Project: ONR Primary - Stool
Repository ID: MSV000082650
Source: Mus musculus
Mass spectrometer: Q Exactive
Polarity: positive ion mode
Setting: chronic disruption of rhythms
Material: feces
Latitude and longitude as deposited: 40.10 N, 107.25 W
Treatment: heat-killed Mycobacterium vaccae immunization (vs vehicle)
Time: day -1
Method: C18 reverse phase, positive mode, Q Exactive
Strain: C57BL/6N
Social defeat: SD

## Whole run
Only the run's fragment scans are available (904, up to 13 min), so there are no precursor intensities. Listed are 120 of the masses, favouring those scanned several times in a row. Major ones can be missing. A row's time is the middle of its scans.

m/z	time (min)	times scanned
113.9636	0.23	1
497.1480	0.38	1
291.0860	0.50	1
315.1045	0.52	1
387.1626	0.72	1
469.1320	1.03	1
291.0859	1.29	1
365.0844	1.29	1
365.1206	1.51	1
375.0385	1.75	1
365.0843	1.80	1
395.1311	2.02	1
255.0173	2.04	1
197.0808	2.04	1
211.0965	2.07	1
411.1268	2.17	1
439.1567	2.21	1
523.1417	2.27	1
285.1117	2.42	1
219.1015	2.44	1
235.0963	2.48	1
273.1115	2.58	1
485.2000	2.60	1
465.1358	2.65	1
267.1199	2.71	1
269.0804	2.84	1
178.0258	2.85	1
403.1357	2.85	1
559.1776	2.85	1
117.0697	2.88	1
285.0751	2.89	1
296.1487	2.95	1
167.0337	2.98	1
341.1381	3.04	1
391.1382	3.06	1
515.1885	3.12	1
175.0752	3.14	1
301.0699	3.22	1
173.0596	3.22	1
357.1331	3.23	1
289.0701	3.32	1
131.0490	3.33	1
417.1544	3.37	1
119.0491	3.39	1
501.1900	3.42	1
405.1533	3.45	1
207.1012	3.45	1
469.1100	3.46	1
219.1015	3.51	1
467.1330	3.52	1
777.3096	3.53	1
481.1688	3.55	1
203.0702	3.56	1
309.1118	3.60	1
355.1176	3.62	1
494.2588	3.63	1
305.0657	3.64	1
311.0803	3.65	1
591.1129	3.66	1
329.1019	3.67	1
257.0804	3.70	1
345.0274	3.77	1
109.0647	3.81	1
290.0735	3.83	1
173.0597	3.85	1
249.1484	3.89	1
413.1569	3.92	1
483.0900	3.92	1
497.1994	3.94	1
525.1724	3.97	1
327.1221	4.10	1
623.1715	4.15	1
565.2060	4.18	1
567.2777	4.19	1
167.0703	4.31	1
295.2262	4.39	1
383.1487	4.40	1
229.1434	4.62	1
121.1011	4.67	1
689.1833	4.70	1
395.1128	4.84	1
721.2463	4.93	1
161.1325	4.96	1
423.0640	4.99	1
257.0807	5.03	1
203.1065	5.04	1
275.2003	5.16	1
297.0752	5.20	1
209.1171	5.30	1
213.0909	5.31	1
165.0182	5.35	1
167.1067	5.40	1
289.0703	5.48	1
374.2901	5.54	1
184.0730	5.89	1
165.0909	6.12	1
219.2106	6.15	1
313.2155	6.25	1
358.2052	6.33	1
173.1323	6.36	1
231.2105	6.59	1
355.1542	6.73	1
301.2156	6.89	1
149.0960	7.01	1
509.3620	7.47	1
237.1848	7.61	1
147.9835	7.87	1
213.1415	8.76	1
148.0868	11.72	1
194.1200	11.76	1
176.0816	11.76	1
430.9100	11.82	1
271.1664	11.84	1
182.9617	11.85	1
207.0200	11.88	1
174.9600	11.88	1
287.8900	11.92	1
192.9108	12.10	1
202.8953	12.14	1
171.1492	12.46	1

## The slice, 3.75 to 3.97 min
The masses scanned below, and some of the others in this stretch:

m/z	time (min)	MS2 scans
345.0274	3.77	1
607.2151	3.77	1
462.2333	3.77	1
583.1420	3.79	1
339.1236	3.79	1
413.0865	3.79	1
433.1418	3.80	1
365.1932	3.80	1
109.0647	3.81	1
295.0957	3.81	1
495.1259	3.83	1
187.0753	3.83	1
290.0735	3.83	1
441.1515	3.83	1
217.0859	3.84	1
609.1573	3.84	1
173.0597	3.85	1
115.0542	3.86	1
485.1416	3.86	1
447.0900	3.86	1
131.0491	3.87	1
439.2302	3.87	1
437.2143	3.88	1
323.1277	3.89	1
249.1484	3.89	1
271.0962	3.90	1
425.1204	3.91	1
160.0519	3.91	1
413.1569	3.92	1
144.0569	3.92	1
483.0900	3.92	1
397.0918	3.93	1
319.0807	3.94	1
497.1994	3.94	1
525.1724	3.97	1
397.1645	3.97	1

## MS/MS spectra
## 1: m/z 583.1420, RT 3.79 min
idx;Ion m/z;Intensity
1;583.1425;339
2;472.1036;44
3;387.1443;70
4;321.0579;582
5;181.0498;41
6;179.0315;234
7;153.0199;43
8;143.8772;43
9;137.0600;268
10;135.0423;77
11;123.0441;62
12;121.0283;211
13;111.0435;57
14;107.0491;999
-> Tentative composition C27H28NaO13+. (p = 0.56).
Peak assignments:
- m/z 583.1425 C27H28NaO13+ precursor
- m/z 387.1443 C21H23O7+
- m/z 321.0579 C13H14NaO8+
- m/z 181.0498 C9H9O4+
- m/z 179.0315 C7H8NaO4+
- m/z 137.0600 C8H9O2+
- m/z 135.0423 C6H8NaO2+
- m/z 123.0441 C7H7O2+
- m/z 121.0283 C7H5O2+
- m/z 111.0435 C6H7O2+
- m/z 107.0491 C7H7O+

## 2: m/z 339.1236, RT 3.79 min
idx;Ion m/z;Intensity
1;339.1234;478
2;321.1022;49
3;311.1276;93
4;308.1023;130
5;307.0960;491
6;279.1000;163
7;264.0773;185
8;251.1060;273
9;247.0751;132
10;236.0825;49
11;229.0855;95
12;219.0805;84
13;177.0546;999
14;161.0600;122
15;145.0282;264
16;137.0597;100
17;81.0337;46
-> Ion formula C20H19O5+; adduct and structure open. (p = 0.96).
Peak assignments:
- m/z 339.1234 C20H19O5+ precursor
- m/z 311.1276 C19H19O4+ loss of CO
- m/z 307.0960 C19H15O4+ loss of CH4O
- m/z 264.0773 C17H12O3+•
- m/z 251.1060 C17H15O2+ loss of C3H4O3
- m/z 247.0751 C17H11O2+ loss of C3H8O3
- m/z 229.0855 C14H13O3+
- m/z 219.0805 C16H11O+
- m/z 177.0546 C10H9O3+
- m/z 161.0600 C10H9O2+
- m/z 145.0282 C9H5O2+
- m/z 137.0597 C8H9O2+
- m/z 81.0337 C5H5O+

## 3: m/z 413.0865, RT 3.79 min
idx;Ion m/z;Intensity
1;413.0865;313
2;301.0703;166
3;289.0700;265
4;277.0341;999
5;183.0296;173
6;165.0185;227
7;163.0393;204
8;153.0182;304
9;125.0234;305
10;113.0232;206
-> Ion formula C21H17O9+; adduct and structure open. (p = 0.99). Class: Flavonoids.
Peak assignments:
- m/z 413.0865 C21H17O9+ precursor
- m/z 301.0703 C16H13O6+
- m/z 289.0700 C15H13O6+
- m/z 277.0341 C13H9O7+
- m/z 183.0296 C8H7O5+
- m/z 165.0185 C8H5O4+
- m/z 163.0393 C9H7O3+
- m/z 153.0182 C7H5O4+
- m/z 125.0234 C6H5O3+
- m/z 113.0232 C5H5O3+

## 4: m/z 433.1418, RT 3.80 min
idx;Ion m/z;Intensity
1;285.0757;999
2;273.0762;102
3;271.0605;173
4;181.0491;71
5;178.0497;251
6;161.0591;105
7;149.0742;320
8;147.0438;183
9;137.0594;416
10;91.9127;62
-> Formula candidates: C21H25N2O6S+ 0.38. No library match.

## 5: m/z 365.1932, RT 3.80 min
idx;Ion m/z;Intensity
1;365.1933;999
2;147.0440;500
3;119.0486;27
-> No confident formula. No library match.

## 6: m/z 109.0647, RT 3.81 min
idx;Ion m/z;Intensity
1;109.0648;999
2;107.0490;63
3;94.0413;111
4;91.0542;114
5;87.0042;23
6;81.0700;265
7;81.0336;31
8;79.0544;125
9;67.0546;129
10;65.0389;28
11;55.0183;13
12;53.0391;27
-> Ion C7H9O+, likely [M+H]+ of C7H8O; structure open. (p = 0.97).
Peak assignments:
- m/z 109.0648 C7H9O+ precursor
- m/z 94.0413 C6H6O+•
- m/z 91.0542 C7H7+ loss of H2O
- m/z 81.0700 C6H9+ loss of CO
- m/z 81.0336 C5H5O+ loss of C2H4
- m/z 79.0544 C6H7+ loss of CH2O
- m/z 67.0546 C5H7+ loss of C2H2O
- m/z 65.0389 C5H5+ loss of C2H4O
- m/z 55.0183 C3H3O+ loss of C4H6
- m/z 53.0391 C4H5+ loss of C3H4O

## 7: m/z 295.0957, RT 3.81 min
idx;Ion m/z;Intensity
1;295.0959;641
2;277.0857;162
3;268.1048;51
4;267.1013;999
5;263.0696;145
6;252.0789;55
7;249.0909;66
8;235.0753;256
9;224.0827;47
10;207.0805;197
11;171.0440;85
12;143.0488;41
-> Ion formula C18H15O4+; adduct and structure open. (p = 1.00).
Peak assignments:
- m/z 295.0959 C18H15O4+ precursor
- m/z 277.0857 C18H13O3+ loss of H2O
- m/z 267.1013 C17H15O3+ loss of CO
- m/z 263.0696 C17H11O3+ loss of CH4O
- m/z 249.0909 C17H13O2+ loss of CH2O2
- m/z 235.0753 C16H11O2+ loss of C2H4O2
- m/z 207.0805 C15H11O+ loss of C3H4O3
- m/z 171.0440 C11H7O2+
- m/z 143.0488 C10H7O+

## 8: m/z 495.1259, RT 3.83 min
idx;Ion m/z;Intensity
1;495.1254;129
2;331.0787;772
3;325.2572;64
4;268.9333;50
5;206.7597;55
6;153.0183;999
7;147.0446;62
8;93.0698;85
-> Formula candidates: C24H24NaO10+ 0.51; C19H28O13P+ 0.39. If right, neutral C24H24O10, [M+Na]+. Under C24H24NaO10+: peaks explained: 331.0787 C15H16NaO7+, 153.0183 C7H5O4+, 147.0446 C9H7O2+, 93.0698 C7H9+. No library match.

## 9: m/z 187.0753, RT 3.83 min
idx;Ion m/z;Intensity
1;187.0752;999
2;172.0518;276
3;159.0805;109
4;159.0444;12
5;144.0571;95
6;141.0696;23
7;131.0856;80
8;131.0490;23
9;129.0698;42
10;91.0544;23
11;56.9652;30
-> Ion formula C12H11O2+; adduct and structure open. (p = 1.00).
Peak assignments:
- m/z 187.0752 C12H11O2+ precursor
- m/z 172.0518 C11H8O2+•
- m/z 159.0805 C11H11O+ loss of CO
- m/z 159.0444 C10H7O2+ loss of C2H4
- m/z 144.0571 C10H8O+•
- m/z 141.0696 C11H9+ loss of CH2O2
- m/z 131.0856 C10H11+ loss of C2O2
- m/z 131.0490 C9H7O+ loss of C3H4O
- m/z 129.0698 C10H9+ loss of C2H2O2
- m/z 91.0544 C7H7+ loss of C5H4O2

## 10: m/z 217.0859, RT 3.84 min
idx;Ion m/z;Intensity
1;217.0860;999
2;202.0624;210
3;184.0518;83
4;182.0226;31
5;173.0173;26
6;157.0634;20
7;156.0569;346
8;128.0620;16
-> Ion formula C13H13O3+; adduct and structure open. (p = 1.00).
Peak assignments:
- m/z 217.0860 C13H13O3+ precursor
- m/z 202.0624 C12H10O3+•
- m/z 184.0518 C12H8O2+•
- m/z 156.0569 C11H8O+•

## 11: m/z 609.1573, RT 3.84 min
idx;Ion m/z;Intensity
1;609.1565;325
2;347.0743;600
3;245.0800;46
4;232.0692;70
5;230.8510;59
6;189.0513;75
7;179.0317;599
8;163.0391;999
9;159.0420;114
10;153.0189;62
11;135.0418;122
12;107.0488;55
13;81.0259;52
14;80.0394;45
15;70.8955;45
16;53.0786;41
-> Tentative composition C29H30NaO13+. (p = 0.72).
Peak assignments:
- m/z 609.1565 C29H30NaO13+ precursor
- m/z 347.0743 C15H16NaO8+
- m/z 245.0800 C14H13O4+
- m/z 189.0513 C9H10NaO3+
- m/z 179.0317 C7H8NaO4+
- m/z 163.0391 C9H7O3+
- m/z 159.0420 C8H8NaO2+
- m/z 153.0189 C7H5O4+
- m/z 135.0418 C6H8NaO2+
- m/z 107.0488 C7H7O+

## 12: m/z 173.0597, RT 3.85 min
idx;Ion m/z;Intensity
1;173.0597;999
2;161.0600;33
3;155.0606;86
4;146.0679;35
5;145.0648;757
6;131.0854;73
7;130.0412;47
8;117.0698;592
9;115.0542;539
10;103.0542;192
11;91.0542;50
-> Ion formula C11H9O2+; adduct and structure open. (p = 1.00).
Peak assignments:
- m/z 173.0597 C11H9O2+ precursor
- m/z 145.0648 C10H9O+ loss of CO
- m/z 117.0698 C9H9+ loss of C2O2
- m/z 115.0542 C9H7+ loss of C2H2O2
- m/z 103.0542 C8H7+ loss of C3H2O2
- m/z 91.0542 C7H7+ loss of C4H2O2
Chance of each structure for C11H8O2 [M+H]+:
- Menadione, CC1=CC(=O)c2ccccc2C1=O, p=0.14
- 8-methylnaphthalene-1,2-dione, Cc1cccc2c1C(=O)C(=O)C=C2, p=0.05
- 6-methylnaphthalene-1,2-dione, Cc1ccc2c(c1)C=CC(=O)C2=O, p=0.03
- something else, p=0.78

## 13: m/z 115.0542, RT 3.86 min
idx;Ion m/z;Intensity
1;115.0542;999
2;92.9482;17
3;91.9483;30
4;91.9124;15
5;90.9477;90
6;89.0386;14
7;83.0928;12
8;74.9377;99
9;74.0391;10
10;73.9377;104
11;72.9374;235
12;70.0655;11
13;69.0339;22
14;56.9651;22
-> Ion formula C9H7+; adduct and structure open. May be an in-source fragment.

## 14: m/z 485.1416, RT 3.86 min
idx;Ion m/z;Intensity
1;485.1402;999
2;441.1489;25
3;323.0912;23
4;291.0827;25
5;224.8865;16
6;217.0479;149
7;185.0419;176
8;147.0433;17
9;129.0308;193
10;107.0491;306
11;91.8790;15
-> Ion C23H26NaO10+, likely [M+Na]+ of C23H26O10; structure open. (p = 0.99).
Peak assignments:
- m/z 485.1402 C23H26NaO10+ precursor
- m/z 323.0912 C19H15O5+
- m/z 217.0479 C10H10NaO4+
- m/z 185.0419 C6H10NaO5+
- m/z 147.0433 C9H7O2+
- m/z 129.0308 C7H6NaO+
- m/z 107.0491 C7H7O+
Chance of each structure for C23H26O10 [M+Na]+:
- Populoside c, COc1cc(C=CC(=O)OCc2ccccc2OC2OC(CO)C(O)C(O)C2O)ccc1O, p=0.10
- something else, p=0.90

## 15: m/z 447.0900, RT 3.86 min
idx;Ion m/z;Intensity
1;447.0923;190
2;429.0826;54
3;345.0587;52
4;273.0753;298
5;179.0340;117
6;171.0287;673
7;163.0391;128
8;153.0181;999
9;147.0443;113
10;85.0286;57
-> Formula candidates: C19H20NaO11+ 0.71; C25H19O6S+ 0.27. If right, neutral C19H20O11, [M+Na]+. Under C19H20NaO11+: fragments: 345.0587 C15H14NaO8+, 273.0753 C15H13O5+, 179.0340 C9H7O4+, 171.0287 C7H7O5+, 163.0391 C9H7O3+, 153.0181 C7H5O4+, 147.0443 C9H7O2+, 85.0286 C4H5O2+. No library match.

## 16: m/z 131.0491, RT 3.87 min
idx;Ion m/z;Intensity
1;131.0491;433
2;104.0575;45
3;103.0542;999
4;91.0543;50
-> Ion formula C9H7O+; adduct and structure open. (p = 1.00).
Peak assignments:
- m/z 131.0491 C9H7O+ precursor
- m/z 103.0542 C8H7+ loss of CO

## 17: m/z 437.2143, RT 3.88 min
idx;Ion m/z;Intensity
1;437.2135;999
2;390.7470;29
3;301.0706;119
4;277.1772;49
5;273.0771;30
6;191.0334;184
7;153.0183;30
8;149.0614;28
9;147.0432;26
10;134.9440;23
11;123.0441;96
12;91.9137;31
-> Tentative composition C21H34NaO8+. (p = 0.66).
Peak assignments:
- m/z 437.2135 C21H34NaO8+ precursor
- m/z 277.1772 C15H26NaO3+
- m/z 191.0334 C10H7O4+
- m/z 153.0183 C7H5O4+
- m/z 147.0432 C9H7O2+
- m/z 123.0441 C7H7O2+

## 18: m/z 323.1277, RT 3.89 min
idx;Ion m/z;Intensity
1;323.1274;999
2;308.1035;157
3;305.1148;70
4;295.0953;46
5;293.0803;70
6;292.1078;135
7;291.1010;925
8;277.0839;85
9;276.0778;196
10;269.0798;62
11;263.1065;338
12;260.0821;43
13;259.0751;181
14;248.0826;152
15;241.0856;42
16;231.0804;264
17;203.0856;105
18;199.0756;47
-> Ion formula C20H19O4+; adduct and structure open. (p = 1.00).
Peak assignments:
- m/z 323.1274 C20H19O4+ precursor
- m/z 308.1035 C19H16O4+•
- m/z 293.0803 C18H13O4+ loss of C2H6
- m/z 291.1010 C19H15O3+ loss of CH4O
- m/z 276.0778 C18H12O3+•
- m/z 269.0798 C16H13O4+ loss of C4H6
- m/z 263.1065 C18H15O2+ loss of C2H4O2
- m/z 259.0751 C18H11O2+
- m/z 248.0826 C17H12O2+•
- m/z 241.0856 C15H13O3+ loss of C5H6O
- m/z 231.0804 C17H11O+ loss of C3H8O3
- m/z 203.0856 C16H11+
- m/z 199.0756 C13H11O2+

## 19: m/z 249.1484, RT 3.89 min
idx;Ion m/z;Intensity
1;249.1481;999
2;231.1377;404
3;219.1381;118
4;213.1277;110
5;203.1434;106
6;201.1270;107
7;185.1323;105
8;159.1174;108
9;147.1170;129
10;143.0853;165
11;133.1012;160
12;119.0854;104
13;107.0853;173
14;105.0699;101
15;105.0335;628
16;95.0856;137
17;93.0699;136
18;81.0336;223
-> Ion formula C15H21O3+; adduct and structure open. (p = 1.00).
Peak assignments:
- m/z 249.1481 C15H21O3+ precursor
- m/z 231.1377 C15H19O2+ loss of H2O
- m/z 219.1381 C14H19O2+ loss of CH2O
- m/z 213.1277 C15H17O+ loss of 2 H2O
- m/z 203.1434 C14H19O+ loss of CH2O2
- m/z 201.1270 C14H17O+ loss of CH4O2
- m/z 185.1323 C14H17+ loss of CH2O2 + H2O
- m/z 159.1174 C12H15+ loss of C3H6O3
- m/z 147.1170 C11H15+
- m/z 143.0853 C11H11+
- m/z 133.1012 C10H13+
- m/z 119.0854 C9H11+
- m/z 107.0853 C8H11+
- m/z 105.0699 C8H9+
- m/z 105.0335 C7H5O+
- m/z 95.0856 C7H11+
- m/z 93.0699 C7H9+
- m/z 81.0336 C5H5O+

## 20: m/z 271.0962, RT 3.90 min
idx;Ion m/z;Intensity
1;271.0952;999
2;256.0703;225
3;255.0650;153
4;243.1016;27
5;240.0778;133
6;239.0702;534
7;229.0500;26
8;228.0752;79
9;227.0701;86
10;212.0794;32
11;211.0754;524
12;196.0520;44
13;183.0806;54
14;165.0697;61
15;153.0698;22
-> Ion C16H15O4+, likely [M+H]+ of C16H14O4; structure open. (p = 0.90).
Peak assignments:
- m/z 271.0952 C16H15O4+ precursor
- m/z 255.0650 C15H11O4+ loss of CH4
- m/z 243.1016 C15H15O3+ loss of CO
- m/z 240.0778 C15H12O3+•
- m/z 239.0702 C15H11O3+ loss of CH4O
- m/z 229.0500 C13H9O4+ loss of C3H6
- m/z 227.0701 C14H11O3+ loss of C2H4O
- m/z 211.0754 C14H11O2+ loss of C2H4O2
- m/z 183.0806 C13H11O+ loss of C3H4O3
- m/z 165.0697 C13H9+
- m/z 153.0698 C12H9+
Chance of each structure for C16H14O4 [M+H]+:
- COc1cc(O)c2c(ccc3cc(OC)c(O)cc32)c1 (in silico), p=0.07
- 3,5-dimethoxy-2,7-phenanthrenediol, COc1cc2c(ccc3cc(O)cc(OC)c32)cc1O, p=0.06
- COc1cc(O)c2c(ccc3cc(O)c(OC)cc32)c1 (in silico), p=0.03
- something else, p=0.84

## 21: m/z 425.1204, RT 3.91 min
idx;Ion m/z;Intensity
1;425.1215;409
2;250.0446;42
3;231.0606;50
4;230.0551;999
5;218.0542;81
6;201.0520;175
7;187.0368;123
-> Ion C21H22NaO8+, likely [M+Na]+ of C21H22O8; structure open. (p = 0.97). Class: Organooxygen compounds.
Peak assignments:
- m/z 425.1215 C21H22NaO8+ precursor
- m/z 230.0551 C11H11NaO4+•
- m/z 201.0520 C10H10NaO3+
- m/z 187.0368 C9H8NaO3+
Chance of each structure for C21H22O8 [M+Na]+:
- COc1cc(C(=O)C(CO)Oc2c(OC)cc(C=CC=O)cc2OC)ccc1O (in silico), p=0.20
- something else, p=0.80

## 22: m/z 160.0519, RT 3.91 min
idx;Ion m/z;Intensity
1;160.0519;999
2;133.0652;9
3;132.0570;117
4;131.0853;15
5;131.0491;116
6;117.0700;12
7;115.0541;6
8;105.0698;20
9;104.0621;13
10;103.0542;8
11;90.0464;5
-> Neutral losses: CO to 132.0570. Low-mass fragments fit 103.0542 C8H7+. No confident formula. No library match.

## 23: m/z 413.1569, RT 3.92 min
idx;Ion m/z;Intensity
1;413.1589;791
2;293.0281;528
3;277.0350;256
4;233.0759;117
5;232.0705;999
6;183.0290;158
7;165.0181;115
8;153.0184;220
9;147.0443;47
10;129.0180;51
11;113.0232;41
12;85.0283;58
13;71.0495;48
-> Tentative composition C21H26NaO7+. (p = 0.80).
Peak assignments:
- m/z 413.1589 C21H26NaO7+ precursor
- m/z 277.0350 C13H9O7+
- m/z 232.0705 C11H13NaO4+•
- m/z 183.0290 C8H7O5+
- m/z 165.0181 C8H5O4+
- m/z 153.0184 C7H5O4+
- m/z 147.0443 C9H7O2+
- m/z 129.0180 C5H5O4+
- m/z 113.0232 C5H5O3+
- m/z 85.0283 C4H5O2+
- m/z 71.0495 C4H7O+
Chance of each structure for C21H26O7 [M+Na]+:
- COc1cc(C(O)C(C)Oc2c(OC)cc(C=CCO)cc2OC)ccc1O, p=0.10
- something else, p=0.90

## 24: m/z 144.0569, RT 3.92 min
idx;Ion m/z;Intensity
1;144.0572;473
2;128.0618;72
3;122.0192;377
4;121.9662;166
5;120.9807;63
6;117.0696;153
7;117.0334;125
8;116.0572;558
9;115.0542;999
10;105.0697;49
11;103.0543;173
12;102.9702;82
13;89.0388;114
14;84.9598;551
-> Low-mass fragments fit 115.0542 C9H7+, 103.0543 C8H7+, 89.0388 C7H5+. No confident formula. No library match.

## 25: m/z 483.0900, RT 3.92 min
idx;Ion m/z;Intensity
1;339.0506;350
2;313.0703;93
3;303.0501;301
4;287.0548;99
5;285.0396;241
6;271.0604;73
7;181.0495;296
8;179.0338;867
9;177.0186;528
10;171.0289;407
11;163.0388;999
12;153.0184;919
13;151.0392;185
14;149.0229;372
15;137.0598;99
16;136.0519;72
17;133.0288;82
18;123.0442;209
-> Low-mass fragments fit 171.0289 C7H7O5+, 149.0229 C8H5O3+, 137.0598 C8H9O2+, 123.0442 C7H7O2+. Commonly read as 149.0229 (phthalate), though other structures fit. Formula candidates: C24H19O11+ 0.32. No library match.

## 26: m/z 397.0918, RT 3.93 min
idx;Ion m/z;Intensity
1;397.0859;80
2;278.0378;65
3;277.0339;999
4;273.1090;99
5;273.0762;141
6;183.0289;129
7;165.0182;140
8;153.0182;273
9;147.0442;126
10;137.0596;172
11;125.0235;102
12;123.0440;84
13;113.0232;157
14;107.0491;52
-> Ion C21H17O8+, likely [M+H]+ of C21H16O8; structure open. (p = 0.93). Class: Flavonoids.
Peak assignments:
- m/z 277.0339 C13H9O7+
- m/z 273.0762 C15H13O5+
- m/z 183.0289 C8H7O5+
- m/z 165.0182 C8H5O4+
- m/z 153.0182 C7H5O4+
- m/z 147.0442 C9H7O2+
- m/z 137.0596 C8H9O2+
- m/z 125.0235 C6H5O3+
- m/z 123.0440 C7H7O2+
- m/z 113.0232 C5H5O3+
- m/z 107.0491 C7H7O+

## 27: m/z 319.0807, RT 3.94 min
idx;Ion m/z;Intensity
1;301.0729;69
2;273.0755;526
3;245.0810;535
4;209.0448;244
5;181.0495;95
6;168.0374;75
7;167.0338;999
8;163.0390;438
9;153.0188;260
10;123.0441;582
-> [M+H]+ of C16H14O7; best candidate, uncertain: COc1cc(O)c2c(c1)OC(c1ccc(O)c(O)c1)C(O)C2=O. (p = 0.57).
Peak assignments:
- m/z 273.0755 C15H13O5+ loss of CH2O2
- m/z 245.0810 C14H13O4+ loss of C2H2O3
- m/z 209.0448 C10H9O5+
- m/z 181.0495 C9H9O4+
- m/z 167.0338 C8H7O4+
- m/z 163.0390 C9H7O3+
- m/z 153.0188 C7H5O4+
- m/z 123.0441 C7H7O2+
Chance of each structure for C16H14O7 [M+H]+:
- COc1cc(O)c2c(c1)OC(c1ccc(O)c(O)c1)C(O)C2=O, p=0.57
- Cc1c(O)cc2c(c1O)C(=O)C(O)C(c1ccc(O)c(O)c1)O2, p=0.11
- Cc1c(O)cc(O)c2c1OC(c1ccc(O)c(O)c1)C(O)C2=O, p=0.05
- something else, p=0.27

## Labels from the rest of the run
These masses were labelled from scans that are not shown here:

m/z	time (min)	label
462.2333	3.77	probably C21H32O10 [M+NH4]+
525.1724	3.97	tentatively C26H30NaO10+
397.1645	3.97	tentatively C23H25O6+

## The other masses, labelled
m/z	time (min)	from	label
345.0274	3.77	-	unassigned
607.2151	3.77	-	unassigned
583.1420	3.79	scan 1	tentatively C27H28NaO13+
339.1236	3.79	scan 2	C20H19O5+
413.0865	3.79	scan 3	C21H17O9+
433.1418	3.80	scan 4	unassigned
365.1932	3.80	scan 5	unassigned
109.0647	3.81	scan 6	probably C7H8O [M+H]+
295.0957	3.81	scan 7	C18H15O4+
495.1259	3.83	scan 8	unassigned
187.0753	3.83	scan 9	C12H11O2+
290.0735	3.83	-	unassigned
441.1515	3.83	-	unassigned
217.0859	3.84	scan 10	C13H13O3+
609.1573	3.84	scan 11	tentatively C29H30NaO13+
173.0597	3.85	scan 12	C11H9O2+
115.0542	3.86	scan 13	probably C9H7+
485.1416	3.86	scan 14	probably C23H26O10 [M+Na]+
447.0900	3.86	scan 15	unassigned
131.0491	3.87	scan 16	C9H7O+
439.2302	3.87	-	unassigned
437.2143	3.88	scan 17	tentatively C21H34NaO8+
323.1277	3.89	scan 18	C20H19O4+
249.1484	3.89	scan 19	C15H21O3+
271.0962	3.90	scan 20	probably C16H14O4 [M+H]+
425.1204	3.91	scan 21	probably C21H22O8 [M+Na]+
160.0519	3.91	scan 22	unassigned
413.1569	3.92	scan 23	tentatively C21H26NaO7+
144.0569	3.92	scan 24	unassigned
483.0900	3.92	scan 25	unassigned
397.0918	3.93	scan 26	probably C21H16O8 [M+H]+
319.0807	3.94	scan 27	tentatively COc1cc(O)c2c(c1)OC(c1ccc(O)c(O)c1)C(O)C2=O, C16H14O7 [M+H]+
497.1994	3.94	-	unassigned